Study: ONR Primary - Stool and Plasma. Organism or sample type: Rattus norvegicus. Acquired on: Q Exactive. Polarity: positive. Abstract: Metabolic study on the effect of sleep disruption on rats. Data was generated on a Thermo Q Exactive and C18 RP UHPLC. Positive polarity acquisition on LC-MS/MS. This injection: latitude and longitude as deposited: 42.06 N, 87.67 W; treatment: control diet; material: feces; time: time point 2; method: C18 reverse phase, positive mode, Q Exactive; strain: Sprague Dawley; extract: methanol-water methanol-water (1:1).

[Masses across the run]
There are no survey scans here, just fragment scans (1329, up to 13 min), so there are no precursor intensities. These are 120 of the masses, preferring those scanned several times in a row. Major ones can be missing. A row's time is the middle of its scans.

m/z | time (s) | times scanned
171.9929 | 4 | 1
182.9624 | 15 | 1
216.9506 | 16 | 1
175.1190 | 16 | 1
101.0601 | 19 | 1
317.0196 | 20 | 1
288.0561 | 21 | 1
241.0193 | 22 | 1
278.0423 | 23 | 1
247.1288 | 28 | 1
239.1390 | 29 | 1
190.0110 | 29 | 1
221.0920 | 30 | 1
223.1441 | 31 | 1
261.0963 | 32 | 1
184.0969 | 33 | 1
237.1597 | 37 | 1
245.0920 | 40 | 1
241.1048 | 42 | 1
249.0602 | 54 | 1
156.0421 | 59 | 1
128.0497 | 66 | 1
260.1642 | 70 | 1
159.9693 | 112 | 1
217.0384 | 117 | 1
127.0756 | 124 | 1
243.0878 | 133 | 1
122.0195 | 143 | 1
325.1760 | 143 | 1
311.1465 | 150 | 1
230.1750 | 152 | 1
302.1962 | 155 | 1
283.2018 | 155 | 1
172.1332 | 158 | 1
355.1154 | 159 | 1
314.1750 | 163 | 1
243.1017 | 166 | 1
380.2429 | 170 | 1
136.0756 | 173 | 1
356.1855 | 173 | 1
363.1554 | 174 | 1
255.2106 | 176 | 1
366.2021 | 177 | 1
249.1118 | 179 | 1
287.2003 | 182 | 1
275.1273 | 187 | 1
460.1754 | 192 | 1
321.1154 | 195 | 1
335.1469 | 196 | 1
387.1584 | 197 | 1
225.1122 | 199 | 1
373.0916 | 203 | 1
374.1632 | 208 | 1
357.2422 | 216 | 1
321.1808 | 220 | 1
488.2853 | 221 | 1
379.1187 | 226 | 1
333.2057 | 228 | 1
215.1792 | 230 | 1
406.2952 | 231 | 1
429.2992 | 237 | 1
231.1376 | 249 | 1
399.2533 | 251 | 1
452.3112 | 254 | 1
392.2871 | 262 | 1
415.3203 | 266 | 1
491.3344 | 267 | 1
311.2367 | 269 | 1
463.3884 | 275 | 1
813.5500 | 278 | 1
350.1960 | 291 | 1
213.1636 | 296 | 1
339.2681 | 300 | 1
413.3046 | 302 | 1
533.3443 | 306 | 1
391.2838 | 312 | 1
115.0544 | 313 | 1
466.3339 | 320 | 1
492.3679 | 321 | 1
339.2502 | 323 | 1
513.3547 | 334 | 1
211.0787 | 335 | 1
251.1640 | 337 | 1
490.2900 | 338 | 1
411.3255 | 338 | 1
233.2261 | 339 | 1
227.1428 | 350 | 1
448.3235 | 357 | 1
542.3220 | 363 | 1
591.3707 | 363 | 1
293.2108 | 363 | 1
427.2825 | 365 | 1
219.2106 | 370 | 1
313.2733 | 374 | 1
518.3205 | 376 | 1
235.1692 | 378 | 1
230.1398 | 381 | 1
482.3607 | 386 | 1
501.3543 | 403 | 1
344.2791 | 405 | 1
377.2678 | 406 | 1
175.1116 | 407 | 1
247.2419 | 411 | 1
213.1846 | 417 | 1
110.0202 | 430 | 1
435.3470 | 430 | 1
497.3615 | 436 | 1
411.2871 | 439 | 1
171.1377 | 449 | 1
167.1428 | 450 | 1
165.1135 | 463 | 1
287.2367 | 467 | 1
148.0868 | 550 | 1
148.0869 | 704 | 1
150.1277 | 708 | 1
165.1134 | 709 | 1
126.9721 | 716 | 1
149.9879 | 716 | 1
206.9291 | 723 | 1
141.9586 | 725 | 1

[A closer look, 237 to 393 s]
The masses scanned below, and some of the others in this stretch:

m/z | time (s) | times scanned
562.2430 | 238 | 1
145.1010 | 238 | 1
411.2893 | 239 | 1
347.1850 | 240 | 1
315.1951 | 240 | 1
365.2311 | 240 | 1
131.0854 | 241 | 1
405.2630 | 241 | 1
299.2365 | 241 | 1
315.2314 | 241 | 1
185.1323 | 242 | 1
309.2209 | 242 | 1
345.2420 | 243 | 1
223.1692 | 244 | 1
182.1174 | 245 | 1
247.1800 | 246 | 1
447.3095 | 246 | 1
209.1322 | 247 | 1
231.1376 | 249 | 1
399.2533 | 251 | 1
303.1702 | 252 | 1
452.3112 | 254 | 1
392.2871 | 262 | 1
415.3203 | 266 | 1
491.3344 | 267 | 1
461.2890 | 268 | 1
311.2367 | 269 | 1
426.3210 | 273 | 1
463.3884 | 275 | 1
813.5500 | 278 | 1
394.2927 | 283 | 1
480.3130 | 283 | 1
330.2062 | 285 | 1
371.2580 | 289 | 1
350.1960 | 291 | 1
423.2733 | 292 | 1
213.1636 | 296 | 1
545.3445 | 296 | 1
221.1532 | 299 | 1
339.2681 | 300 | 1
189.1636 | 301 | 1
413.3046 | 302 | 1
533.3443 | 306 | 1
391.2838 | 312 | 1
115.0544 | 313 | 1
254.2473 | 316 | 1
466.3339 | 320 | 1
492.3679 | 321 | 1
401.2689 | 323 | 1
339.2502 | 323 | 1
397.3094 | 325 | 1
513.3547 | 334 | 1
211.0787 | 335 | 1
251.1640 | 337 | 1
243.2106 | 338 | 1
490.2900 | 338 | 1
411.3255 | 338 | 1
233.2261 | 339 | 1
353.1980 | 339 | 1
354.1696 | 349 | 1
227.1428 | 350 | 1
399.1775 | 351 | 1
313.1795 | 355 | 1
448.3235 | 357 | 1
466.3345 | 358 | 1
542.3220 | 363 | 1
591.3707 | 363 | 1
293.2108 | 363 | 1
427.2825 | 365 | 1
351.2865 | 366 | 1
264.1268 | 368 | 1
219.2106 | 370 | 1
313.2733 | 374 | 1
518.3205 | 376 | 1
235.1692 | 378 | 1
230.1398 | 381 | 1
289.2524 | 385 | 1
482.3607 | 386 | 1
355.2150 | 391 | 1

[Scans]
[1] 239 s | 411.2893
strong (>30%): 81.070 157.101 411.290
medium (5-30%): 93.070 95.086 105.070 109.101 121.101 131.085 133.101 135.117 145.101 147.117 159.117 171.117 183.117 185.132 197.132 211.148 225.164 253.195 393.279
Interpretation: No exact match. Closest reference: Iloprost, CC#CCC(C)C(O)C=CC1C(O)CC2CC(=CCCCC(=O)O)CC21 ([M+H-H2O]+ 343.2268), shifted by +68.0626 (+C5H8). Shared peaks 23, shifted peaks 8. That gives C27H39O3+. The link is tentative.
Fragment ions:
  81.070 C6H9+
  93.070 C7H9+
  95.086 C7H11+
  105.070 C8H9+
  109.101 C8H13+
  121.101 C9H13+
  131.085 C10H11+
  133.101 C10H13+
  135.117 C10H15+
  145.101 C11H13+
  147.117 C11H15+
  157.101 C12H13+
  159.117 C12H15+
  171.117 C13H15+
  183.117 C14H15+
  185.132 C14H17+
  197.132 C15H17+
  211.148 C16H19+
  225.164 C17H21+ (loss of C10H18O3)
  253.195 C19H25+ (loss of C8H14O3)
  393.279 C27H37O2+ (loss of H2O)
  411.290 C27H39O3+ precursor

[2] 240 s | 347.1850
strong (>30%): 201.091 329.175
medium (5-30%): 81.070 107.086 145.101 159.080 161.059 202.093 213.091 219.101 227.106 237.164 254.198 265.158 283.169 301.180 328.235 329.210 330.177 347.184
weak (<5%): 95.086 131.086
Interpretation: Ion formula C20H27O5+; adduct and structure open. Likely class: Prenol lipids.
Fragment ions:
  81.070 C6H9+
  95.086 C7H11+
  107.086 C8H11+
  131.086 C10H11+
  145.101 C11H13+
  159.080 C11H11O+ (loss of C9H16O4)
  161.059 C10H9O2+ (loss of C10H18O3)
  201.091 C13H13O2+ (loss of C7H14O3)
  213.091 C14H13O2+ (loss of C6H14O3)
  227.106 C15H15O2+ (loss of C5H12O3)
  237.164 C18H21+ (loss of C2H6O5)
  265.158 C19H21O+
  283.169 C19H23O2+ (loss of CH2O2 + H2O)
  301.180 C19H25O3+ (loss of CH2O2)
  329.175 C20H25O4+ (loss of H2O)
  347.184 C20H27O5+ precursor

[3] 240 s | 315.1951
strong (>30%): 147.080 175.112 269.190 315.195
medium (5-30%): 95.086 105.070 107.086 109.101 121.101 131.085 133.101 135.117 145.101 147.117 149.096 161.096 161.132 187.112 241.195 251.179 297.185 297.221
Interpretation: Ion formula C20H27O3+; adduct and structure open.
Fragment ions:
  95.086 C7H11+
  105.070 C8H9+
  107.086 C8H11+
  109.101 C8H13+
  121.101 C9H13+ (loss of C11H14O3)
  131.085 C10H11+ (loss of C10H16O3)
  133.101 C10H13+ (loss of C10H14O3)
  135.117 C10H15+ (loss of C10H12O3)
  145.101 C11H13+ (loss of C9H14O3)
  147.080 C10H11O+ (loss of C10H16O2)
  147.117 C11H15+ (loss of C9H12O3)
  149.096 C10H13O+ (loss of C10H14O2)
  161.096 C11H13O+ (loss of C9H14O2)
  161.132 C12H17+ (loss of C8H10O3)
  175.112 C12H15O+ (loss of C8H12O2)
  187.112 C13H15O+ (loss of C7H12O2)
  241.195 C18H25+ (loss of C2H2O3)
  251.179 C19H23+ (loss of CH2O2 + H2O)
  269.190 C19H25O+ (loss of CH2O2)
  297.185 C20H25O2+ (loss of H2O)
  315.195 C20H27O3+ precursor

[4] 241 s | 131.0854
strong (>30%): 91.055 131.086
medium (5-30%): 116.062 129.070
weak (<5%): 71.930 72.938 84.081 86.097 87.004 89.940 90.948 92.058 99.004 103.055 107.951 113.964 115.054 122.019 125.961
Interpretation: Ion formula C10H11+; adduct and structure open.
Fragment ions:
  91.055 C7H7+ (loss of C3H4)
  103.055 C8H7+ (loss of C2H4)
  115.054 C9H7+ (loss of CH4)
  116.062 C9H8+•
  131.086 C10H11+ precursor

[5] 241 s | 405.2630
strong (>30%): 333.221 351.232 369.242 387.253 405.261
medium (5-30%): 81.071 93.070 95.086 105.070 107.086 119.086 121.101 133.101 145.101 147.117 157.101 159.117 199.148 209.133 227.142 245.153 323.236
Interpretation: [M+H]+ of C24H36O5. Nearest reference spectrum 3a-7,12-diketo-cholanic-acid, CC(CCC(=O)O)C1CCC2C3C(=O)CC4CC(O)CCC4(C)C3CC(=O)C12C; the fit is partial, so an isomer is as likely.
Fragment ions:
  93.070 C7H9+
  95.086 C7H11+
  105.070 C8H9+
  107.086 C8H11+
  119.086 C9H11+
  121.101 C9H13+
  133.101 C10H13+
  145.101 C11H13+
  147.117 C11H15+
  157.101 C12H13+
  159.117 C12H15+
  199.148 C15H19+
  209.133 C16H17+
  323.236 C23H31O+
  333.221 C24H29O+
  351.232 C24H31O2+ (loss of 3 H2O)
  369.242 C24H33O3+ (loss of 2 H2O)
  387.253 C24H35O4+ (loss of H2O)
  405.261 C24H37O5+ precursor

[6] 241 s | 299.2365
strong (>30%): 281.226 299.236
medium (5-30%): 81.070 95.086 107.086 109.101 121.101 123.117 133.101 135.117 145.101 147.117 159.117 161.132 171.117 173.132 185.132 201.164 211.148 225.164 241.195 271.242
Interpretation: Ion formula C21H31O+; adduct and structure open. Likely class: Steroids and steroid derivatives.
Fragment ions:
  81.070 C6H9+
  95.086 C7H11+
  107.086 C8H11+ (loss of C13H20O)
  109.101 C8H13+ (loss of C13H18O)
  121.101 C9H13+ (loss of C12H18O)
  123.117 C9H15+ (loss of C12H16O)
  133.101 C10H13+ (loss of C11H18O)
  135.117 C10H15+ (loss of C11H16O)
  145.101 C11H13+ (loss of C10H18O)
  147.117 C11H15+ (loss of C10H16O)
  159.117 C12H15+ (loss of C9H16O)
  161.132 C12H17+ (loss of C9H14O)
  171.117 C13H15+ (loss of C8H16O)
  173.132 C13H17+ (loss of C8H14O)
  185.132 C14H17+ (loss of C7H14O)
  201.164 C15H21+ (loss of C6H10O)
  211.148 C16H19+ (loss of C5H12O)
  225.164 C17H21+ (loss of C4H10O)
  241.195 C18H25+ (loss of C3H6O)
  271.242 C20H31+ (loss of CO)
  281.226 C21H29+ (loss of H2O)
  299.236 C21H31O+ precursor

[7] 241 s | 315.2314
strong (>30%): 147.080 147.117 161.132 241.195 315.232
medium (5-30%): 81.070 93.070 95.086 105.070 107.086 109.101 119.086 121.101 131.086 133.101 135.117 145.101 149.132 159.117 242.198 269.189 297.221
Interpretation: Ion formula C21H31O2+; adduct and structure open.
Fragment ions:
  81.070 C6H9+
  93.070 C7H9+
  95.086 C7H11+
  105.070 C8H9+
  107.086 C8H11+
  109.101 C8H13+
  119.086 C9H11+ (loss of C12H20O2)
  121.101 C9H13+ (loss of C12H18O2)
  131.086 C10H11+ (loss of C11H20O2)
  133.101 C10H13+ (loss of C11H18O2)
  135.117 C10H15+ (loss of C11H16O2)
  145.101 C11H13+ (loss of C10H18O2)
  147.080 C10H11O+ (loss of C11H20O)
  147.117 C11H15+ (loss of C10H16O2)
  149.132 C11H17+ (loss of C10H14O2)
  159.117 C12H15+ (loss of C9H16O2)
  161.132 C12H17+ (loss of C9H14O2)
  241.195 C18H25+ (loss of C3H6O2)
  269.189 C19H25O+ (loss of C2H6O)
  297.221 C21H29O+ (loss of H2O)
  315.232 C21H31O2+ precursor

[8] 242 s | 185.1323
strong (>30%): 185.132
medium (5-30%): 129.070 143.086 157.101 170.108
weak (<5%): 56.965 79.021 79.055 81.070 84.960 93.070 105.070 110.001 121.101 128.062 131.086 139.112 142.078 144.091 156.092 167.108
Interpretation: Ion formula C14H17+; adduct and structure open.
Fragment ions:
  79.055 C6H7+ (loss of C8H10)
  81.070 C6H9+ (loss of C8H8)
  93.070 C7H9+ (loss of C7H8)
  105.070 C8H9+ (loss of C6H8)
  121.101 C9H13+ (loss of C5H4)
  129.070 C10H9+ (loss of C4H8)
  131.086 C10H11+ (loss of C4H6)
  142.078 C11H10+•
  143.086 C11H11+ (loss of C3H6)
  157.101 C12H13+ (loss of C2H4)
  185.132 C14H17+ precursor

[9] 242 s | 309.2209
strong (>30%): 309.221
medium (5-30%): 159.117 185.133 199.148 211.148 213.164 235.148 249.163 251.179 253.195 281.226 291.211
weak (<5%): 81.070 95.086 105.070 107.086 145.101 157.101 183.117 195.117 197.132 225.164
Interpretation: Ion formula C22H29O+; adduct and structure open.
Fragment ions:
  81.070 C6H9+
  95.086 C7H11+
  105.070 C8H9+
  107.086 C8H11+
  145.101 C11H13+ (loss of C11H16O)
  157.101 C12H13+ (loss of C10H16O)
  159.117 C12H15+ (loss of C10H14O)
  183.117 C14H15+ (loss of C8H14O)
  185.133 C14H17+ (loss of C8H12O)
  195.117 C15H15+ (loss of C7H14O)
  197.132 C15H17+ (loss of C7H12O)
  199.148 C15H19+ (loss of C7H10O)
  211.148 C16H19+ (loss of C6H10O)
  213.164 C16H21+ (loss of C6H8O)
  225.164 C17H21+ (loss of C5H8O)
  235.148 C18H19+ (loss of C4H10O)
  249.163 C19H21+ (loss of C3H8O)
  251.179 C19H23+ (loss of C3H6O)
  253.195 C19H25+ (loss of C3H4O)
  281.226 C21H29+ (loss of CO)
  291.211 C22H27+ (loss of H2O)
  309.221 C22H29O+ precursor

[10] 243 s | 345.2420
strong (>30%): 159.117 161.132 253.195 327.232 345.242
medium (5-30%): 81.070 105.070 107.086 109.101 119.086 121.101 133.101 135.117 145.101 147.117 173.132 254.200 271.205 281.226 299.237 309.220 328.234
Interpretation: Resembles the [M+H-H2O]+ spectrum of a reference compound (CC1(C(=O)O)CCCC2(C)C1CCC13CC(CCC21)C1(CO)OC31, m/z 317.2111); the precursor differs by +C2H4. (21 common, 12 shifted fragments) Ion formula C22H33O3+. The formula is firmer than the structure.
Fragment ions:
  81.070 C6H9+
  105.070 C8H9+
  107.086 C8H11+
  109.101 C8H13+
  119.086 C9H11+
  121.101 C9H13+
  133.101 C10H13+
  135.117 C10H15+
  145.101 C11H13+
  147.117 C11H15+ (loss of C11H18O3)
  159.117 C12H15+ (loss of C10H18O3)
  161.132 C12H17+ (loss of C10H16O3)
  173.132 C13H17+ (loss of C9H16O3)
  253.195 C19H25+ (loss of C3H8O3)
  271.205 C19H27O+ (loss of C3H6O2)
  281.226 C21H29+ (loss of CH2O2 + H2O)
  299.237 C21H31O+ (loss of CH2O2)
  327.232 C22H31O2+ (loss of H2O)
  345.242 C22H33O3+ precursor

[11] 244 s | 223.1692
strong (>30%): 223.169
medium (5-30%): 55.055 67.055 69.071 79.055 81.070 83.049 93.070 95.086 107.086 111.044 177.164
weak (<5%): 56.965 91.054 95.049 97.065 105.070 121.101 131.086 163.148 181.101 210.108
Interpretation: Ion formula C14H23O2+; adduct and structure open.
Fragment ions:
  55.055 C4H7+ (loss of C10H16O2)
  67.055 C5H7+ (loss of C9H16O2)
  69.071 C5H9+ (loss of C9H14O2)
  79.055 C6H7+ (loss of C8H16O2)
  81.070 C6H9+ (loss of C8H14O2)
  83.049 C5H7O+ (loss of C9H16O)
  91.054 C7H7+ (loss of C7H16O2)
  93.070 C7H9+ (loss of C7H14O2)
  95.049 C6H7O+ (loss of C8H16O)
  95.086 C7H11+ (loss of C7H12O2)
  97.065 C6H9O+ (loss of C8H14O)
  105.070 C8H9+ (loss of C6H14O2)
  107.086 C8H11+ (loss of C6H12O2)
  111.044 C6H7O2+ (loss of C8H16)
  121.101 C9H13+ (loss of C5H10O2)
  163.148 C12H19+ (loss of C2H4O2)
  177.164 C13H21+ (loss of CH2O2)
  223.169 C14H23O2+ precursor

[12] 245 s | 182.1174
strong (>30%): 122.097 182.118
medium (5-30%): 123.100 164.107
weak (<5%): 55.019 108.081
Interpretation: Ion formula C10H16NO2+; adduct and structure open.
Fragment ions:
  122.097 C8H12N+ (loss of C2H4O2)
  164.107 C10H14NO+ (loss of H2O)
  182.118 C10H16NO2+ precursor

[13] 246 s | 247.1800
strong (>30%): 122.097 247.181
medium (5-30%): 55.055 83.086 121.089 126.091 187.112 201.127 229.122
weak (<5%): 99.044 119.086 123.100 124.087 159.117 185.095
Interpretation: Ion formula C15H23N2O+; adduct and structure open.
Fragment ions:
  55.055 C4H7+ (loss of C11H16N2O)
  83.086 C6H11+ (loss of C9H12N2O)
  122.097 C8H12N+ (loss of C7H11NO)
  126.091 C7H12NO+ (loss of C8H11N)
  187.112 C13H15O+ (loss of C2H8N2)
  201.127 C14H17O+ (loss of CH6N2)
  247.181 C15H23N2O+ precursor

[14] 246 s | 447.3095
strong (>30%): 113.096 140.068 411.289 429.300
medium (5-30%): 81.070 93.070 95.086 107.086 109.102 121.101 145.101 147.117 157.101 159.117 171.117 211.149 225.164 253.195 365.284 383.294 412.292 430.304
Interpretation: Ion formula C27H43O5+; adduct and structure open.
Fragment ions:
  81.070 C6H9+
  93.070 C7H9+
  95.086 C7H11+
  107.086 C8H11+
  109.102 C8H13+
  113.096 C7H13O+
  121.101 C9H13+
  145.101 C11H13+
  147.117 C11H15+
  157.101 C12H13+
  159.117 C12H15+
  171.117 C13H15+
  211.149 C16H19+
  225.164 C17H21+
  253.195 C19H25+ (loss of C8H18O5)
  365.284 C26H37O+
  383.294 C26H39O2+ (loss of CH2O2 + H2O)
  411.289 C27H39O3+ (loss of 2 H2O)
  429.300 C27H41O4+ (loss of H2O)

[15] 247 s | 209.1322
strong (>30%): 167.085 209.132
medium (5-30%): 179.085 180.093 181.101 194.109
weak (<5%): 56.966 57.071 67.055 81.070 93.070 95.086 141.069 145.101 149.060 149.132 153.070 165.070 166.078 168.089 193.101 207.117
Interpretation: Ion formula C16H17+; adduct and structure open.
Fragment ions:
  141.069 C11H9+ (loss of C5H8)
  153.070 C12H9+ (loss of C4H8)
  165.070 C13H9+ (loss of C3H8)
  167.085 C13H11+ (loss of C3H6)
  179.085 C14H11+ (loss of C2H6)
  180.093 C14H12+•
  181.101 C14H13+ (loss of C2H4)
  194.109 C15H14+•
  209.132 C16H17+ precursor

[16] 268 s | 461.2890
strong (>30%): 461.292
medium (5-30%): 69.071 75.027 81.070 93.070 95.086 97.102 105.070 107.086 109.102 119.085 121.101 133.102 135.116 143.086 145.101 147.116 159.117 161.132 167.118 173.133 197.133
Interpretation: Best ion formula, uncertain: C27H41O6+.
Candidates for C27H40O6 [M+H]+, with the chance of each:
  petrosaspongiolide m, CC(=O)OC1OC(C2=CC(=O)OC2O)CC2C1CCC1C2(C)CCC2C(C)(C)CCCC21C (22%)
  CC(=O)OC(CC1C2(CCC3C4(C)CCCC(C)(C)C4CCC13C)CO2)C1=CC(=O)OC1O (8%)
  CC(=O)OC1OC(=O)C=C1C1CC2C(O)(CCC3C4(C)CCCC(C)(C)C4CCC23C)CO1 (3%)
  other (67%)
Fragment ions:
  69.071 C5H9+
  81.070 C6H9+
  93.070 C7H9+
  95.086 C7H11+
  97.102 C7H13+
  105.070 C8H9+
  107.086 C8H11+
  109.102 C8H13+
  119.085 C9H11+
  121.101 C9H13+
  133.102 C10H13+
  135.116 C10H15+
  143.086 C11H11+
  145.101 C11H13+
  147.116 C11H15+
  159.117 C12H15+
  161.132 C12H17+
  173.133 C13H17+
  197.133 C15H17+
  461.292 C27H41O6+ precursor

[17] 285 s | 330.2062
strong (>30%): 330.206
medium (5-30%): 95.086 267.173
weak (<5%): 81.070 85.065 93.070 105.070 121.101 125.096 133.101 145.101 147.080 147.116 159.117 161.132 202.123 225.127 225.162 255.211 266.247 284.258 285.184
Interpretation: C20H28NO3+; most likely C20H27NO3 as [M+H]+. No structure assigned.
Candidates, with the chance of each:
  Trilostane, CC12CCC3C(CCC45OC4C(O)=C(C#N)CC35C)C1CCC2O as [M+H]+ (28%)
  Triptophenolide, CC(C)c1ccc2c(c1O)CCC1C3=C(CCC21C)C(=O)OC3 as [M+NH4]+ (5%)
  CC(C)c1ccc2c(c1)NC(=O)CC1C(C)(C(=O)O)CCCC21C as [M+H]+ (5%)
  CC(C)c1ccc2c(c1)C(=O)CC1C23CCC(OC3=O)C1(C)C as [M+NH4]+ (4%)
  other (58%)
Fragment ions:
  81.070 C6H9+
  85.065 C5H9O+
  93.070 C7H9+
  95.086 C7H11+
  105.070 C8H9+
  121.101 C9H13+
  125.096 C8H13O+
  133.101 C10H13+ (loss of C10H15NO3)
  145.101 C11H13+ (loss of C9H15NO3)
  147.080 C10H11O+ (loss of C10H17NO2)
  147.116 C11H15+ (loss of C9H13NO3)
  159.117 C12H15+ (loss of C8H13NO3)
  161.132 C12H17+ (loss of C8H11NO3)
  202.123 C13H16NO+ (loss of C7H12O2)
  225.127 C16H17O+ (loss of C4H11NO2)
  255.211 C19H27+ (loss of CHNO3)
  330.206 C20H28NO3+ precursor

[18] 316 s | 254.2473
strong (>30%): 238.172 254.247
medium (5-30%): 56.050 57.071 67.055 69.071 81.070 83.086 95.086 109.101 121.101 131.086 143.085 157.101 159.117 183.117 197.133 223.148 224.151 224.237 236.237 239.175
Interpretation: Ion formula C16H32NO+; adduct and structure open.

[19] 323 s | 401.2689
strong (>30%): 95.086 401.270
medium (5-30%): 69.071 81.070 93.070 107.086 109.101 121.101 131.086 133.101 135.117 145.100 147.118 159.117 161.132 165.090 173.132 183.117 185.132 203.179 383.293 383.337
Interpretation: Best ion formula, uncertain: C25H37O4+.
Candidates, with the chance of each:
  5-Alpha-Pregnane-3-Beta-Ol-Hemisuccinate, CC(=O)C1CCC2C3CCC4CC(OC(=O)CCC(=O)O)CCC4(C)C3CCC12C as [M+H-H2O]+ (9%)
  cacospongionolide B, C=C1CCCC2C1(C)CCC(C)C2(C)CCC1=CCC(C2=CC(=O)OC2O)OC1 as [M+H]+ (3%)
  other (88%)
Fragment ions:
  69.071 C5H9+
  81.070 C6H9+
  93.070 C7H9+
  95.086 C7H11+
  107.086 C8H11+
  109.101 C8H13+
  121.101 C9H13+
  131.086 C10H11+
  133.101 C10H13+
  135.117 C10H15+
  145.100 C11H13+
  147.118 C11H15+
  159.117 C12H15+
  161.132 C12H17+
  165.090 C10H13O2+
  173.132 C13H17+
  183.117 C14H15+
  185.132 C14H17+
  203.179 C15H23+ (loss of C10H14O4)
  401.270 C25H37O4+ precursor

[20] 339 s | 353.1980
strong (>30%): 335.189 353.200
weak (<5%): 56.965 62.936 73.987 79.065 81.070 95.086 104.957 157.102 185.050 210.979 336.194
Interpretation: Mass differences fit H2O to 335.189. Formula candidates: C19H30ClN2O2+, score 0.26; C18H30N2O3P+, score 0.14. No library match.

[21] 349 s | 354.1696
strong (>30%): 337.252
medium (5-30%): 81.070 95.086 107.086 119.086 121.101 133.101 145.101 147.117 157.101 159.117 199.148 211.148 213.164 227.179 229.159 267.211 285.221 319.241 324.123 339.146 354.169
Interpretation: Best ion formula, uncertain: C21H24NO4+. Some main peaks are unassigned, so the spectrum may be mixed.

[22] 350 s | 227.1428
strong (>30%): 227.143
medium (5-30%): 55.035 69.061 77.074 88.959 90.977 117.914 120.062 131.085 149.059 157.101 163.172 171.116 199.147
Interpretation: Best ion formula, uncertain: C16H19O+.

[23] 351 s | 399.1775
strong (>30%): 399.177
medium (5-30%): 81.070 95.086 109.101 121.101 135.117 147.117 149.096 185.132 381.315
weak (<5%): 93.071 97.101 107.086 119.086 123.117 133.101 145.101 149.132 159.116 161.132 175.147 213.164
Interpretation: Best ion formula, uncertain: C21H28NaO6+.
Fragment ions:
  81.070 C6H9+
  93.071 C7H9+
  95.086 C7H11+
  97.101 C7H13+
  107.086 C8H11+
  109.101 C8H13+
  119.086 C9H11+
  121.101 C9H13+
  123.117 C9H15+
  133.101 C10H13+
  135.117 C10H15+
  145.101 C11H13+
  147.117 C11H15+
  149.096 C10H13O+
  149.132 C11H17+
  159.116 C12H15+
  161.132 C12H17+
  185.132 C14H17+
  213.164 C16H21+ (loss of C5H7NaO6)
  399.177 C21H28NaO6+ precursor

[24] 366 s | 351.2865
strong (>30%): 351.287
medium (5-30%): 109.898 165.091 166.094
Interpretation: Best ion formula, uncertain: C20H40NaO3+.

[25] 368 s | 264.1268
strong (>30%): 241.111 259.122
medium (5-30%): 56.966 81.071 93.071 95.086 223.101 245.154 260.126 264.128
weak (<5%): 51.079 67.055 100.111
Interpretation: Low-mass fragments fit 95.086 C7H11+, 93.071 C7H9+. No formula scored well. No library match.

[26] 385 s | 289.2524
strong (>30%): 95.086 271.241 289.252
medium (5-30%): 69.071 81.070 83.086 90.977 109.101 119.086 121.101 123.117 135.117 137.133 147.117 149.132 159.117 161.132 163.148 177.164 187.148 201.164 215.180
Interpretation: Ion formula C20H33O+; adduct and structure open.
Fragment ions:
  69.071 C5H9+
  81.070 C6H9+
  83.086 C6H11+
  95.086 C7H11+ (loss of C13H22O)
  109.101 C8H13+ (loss of C12H20O)
  119.086 C9H11+ (loss of C11H22O)
  121.101 C9H13+ (loss of C11H20O)
  123.117 C9H15+ (loss of C11H18O)
  135.117 C10H15+ (loss of C10H18O)
  137.133 C10H17+ (loss of C10H16O)
  147.117 C11H15+ (loss of C9H18O)
  149.132 C11H17+ (loss of C9H16O)
  159.117 C12H15+ (loss of C8H18O)
  161.132 C12H17+ (loss of C8H16O)
  163.148 C12H19+ (loss of C8H14O)
  177.164 C13H21+ (loss of C7H12O)
  187.148 C14H19+ (loss of C6H14O)
  201.164 C15H21+ (loss of C5H12O)
  215.180 C16H23+ (loss of C4H10O)
  289.252 C20H33O+ precursor

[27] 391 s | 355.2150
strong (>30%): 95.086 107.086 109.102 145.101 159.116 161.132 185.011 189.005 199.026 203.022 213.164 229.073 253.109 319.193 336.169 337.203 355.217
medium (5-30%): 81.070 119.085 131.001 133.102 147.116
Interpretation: Mass differences fit 2 H2O to 319.193. Low-mass fragments fit 161.132 C12H17+, 159.116 C12H15+, 145.101 C11H13+, 133.102 C10H13+, 119.085 C9H11+, 109.102 C8H13+, 107.086 C8H11+, 95.086 C7H11+, 81.070 C6H9+. No formula scored well. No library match.

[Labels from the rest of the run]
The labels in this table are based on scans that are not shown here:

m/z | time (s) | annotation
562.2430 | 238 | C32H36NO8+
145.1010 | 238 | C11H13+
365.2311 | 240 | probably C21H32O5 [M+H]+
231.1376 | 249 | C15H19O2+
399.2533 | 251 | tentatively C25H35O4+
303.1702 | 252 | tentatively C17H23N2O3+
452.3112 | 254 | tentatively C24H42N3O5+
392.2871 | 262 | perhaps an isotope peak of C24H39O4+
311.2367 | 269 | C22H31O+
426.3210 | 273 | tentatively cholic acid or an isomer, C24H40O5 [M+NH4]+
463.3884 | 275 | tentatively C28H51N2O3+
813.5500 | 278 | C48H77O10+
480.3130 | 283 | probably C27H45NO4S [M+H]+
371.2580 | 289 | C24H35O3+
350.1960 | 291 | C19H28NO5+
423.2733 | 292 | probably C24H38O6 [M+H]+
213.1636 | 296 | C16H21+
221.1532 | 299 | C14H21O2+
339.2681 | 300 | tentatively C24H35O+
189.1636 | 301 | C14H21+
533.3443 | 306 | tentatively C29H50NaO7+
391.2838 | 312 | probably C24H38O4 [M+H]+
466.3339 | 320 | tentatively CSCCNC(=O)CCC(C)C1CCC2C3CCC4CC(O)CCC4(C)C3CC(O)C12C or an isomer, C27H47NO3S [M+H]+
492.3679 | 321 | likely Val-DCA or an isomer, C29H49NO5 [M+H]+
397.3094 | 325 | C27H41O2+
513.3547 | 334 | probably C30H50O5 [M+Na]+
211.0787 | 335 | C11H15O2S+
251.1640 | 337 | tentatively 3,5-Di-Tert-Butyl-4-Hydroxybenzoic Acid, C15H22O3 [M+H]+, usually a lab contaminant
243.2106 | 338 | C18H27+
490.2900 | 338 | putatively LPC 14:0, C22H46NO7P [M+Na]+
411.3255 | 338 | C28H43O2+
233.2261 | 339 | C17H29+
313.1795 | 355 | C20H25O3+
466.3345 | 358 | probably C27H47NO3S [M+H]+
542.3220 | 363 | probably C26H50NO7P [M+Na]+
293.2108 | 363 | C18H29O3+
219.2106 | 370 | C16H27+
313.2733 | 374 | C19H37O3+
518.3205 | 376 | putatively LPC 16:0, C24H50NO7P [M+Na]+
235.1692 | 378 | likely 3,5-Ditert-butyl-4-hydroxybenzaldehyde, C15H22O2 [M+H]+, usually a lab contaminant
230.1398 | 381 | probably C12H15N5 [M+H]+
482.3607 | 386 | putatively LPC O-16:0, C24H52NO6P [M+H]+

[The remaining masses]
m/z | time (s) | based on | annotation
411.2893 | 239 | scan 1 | C27H39O3+
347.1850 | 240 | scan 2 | C20H27O5+
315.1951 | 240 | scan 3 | C20H27O3+
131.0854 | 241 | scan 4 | C10H11+
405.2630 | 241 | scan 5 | tentatively 3a-7,12-diketo-cholanic-acid or an isomer, C24H36O5 [M+H]+
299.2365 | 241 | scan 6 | C21H31O+
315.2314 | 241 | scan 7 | C21H31O2+
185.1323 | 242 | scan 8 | C14H17+
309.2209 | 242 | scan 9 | C22H29O+
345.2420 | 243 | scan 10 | C22H33O3+
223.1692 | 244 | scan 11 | C14H23O2+
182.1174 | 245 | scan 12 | C10H16NO2+
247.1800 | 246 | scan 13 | C15H23N2O+
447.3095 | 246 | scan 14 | C27H43O5+
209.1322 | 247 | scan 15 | C16H17+
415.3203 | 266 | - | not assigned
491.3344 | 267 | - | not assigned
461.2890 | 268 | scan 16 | tentatively C27H41O6+
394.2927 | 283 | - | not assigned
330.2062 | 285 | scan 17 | probably C20H27NO3 [M+H]+
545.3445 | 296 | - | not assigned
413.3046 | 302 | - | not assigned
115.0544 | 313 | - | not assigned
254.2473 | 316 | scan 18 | probably C16H32NO+
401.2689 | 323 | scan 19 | tentatively C25H37O4+
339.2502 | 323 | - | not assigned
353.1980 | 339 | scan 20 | not assigned
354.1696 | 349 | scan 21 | tentatively C21H24NO4+ (the spectrum may be mixed)
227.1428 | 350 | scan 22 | tentatively C16H19O+
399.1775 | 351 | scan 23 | tentatively C21H28NaO6+
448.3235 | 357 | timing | probably [M+H-H2O]+ of the molecule that gives 466.3345 (C27H47NO3S)
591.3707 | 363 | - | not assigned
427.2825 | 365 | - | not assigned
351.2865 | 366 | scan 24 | tentatively C20H40NaO3+
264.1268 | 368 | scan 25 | not assigned
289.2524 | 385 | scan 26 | C20H33O+
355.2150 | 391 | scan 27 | not assigned

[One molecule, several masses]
- At 358 s, 2 masses probably come from one molecule, C27H47NO3S: 466.3345 [M+H]+ and 448.3235 [M+H-H2O]+.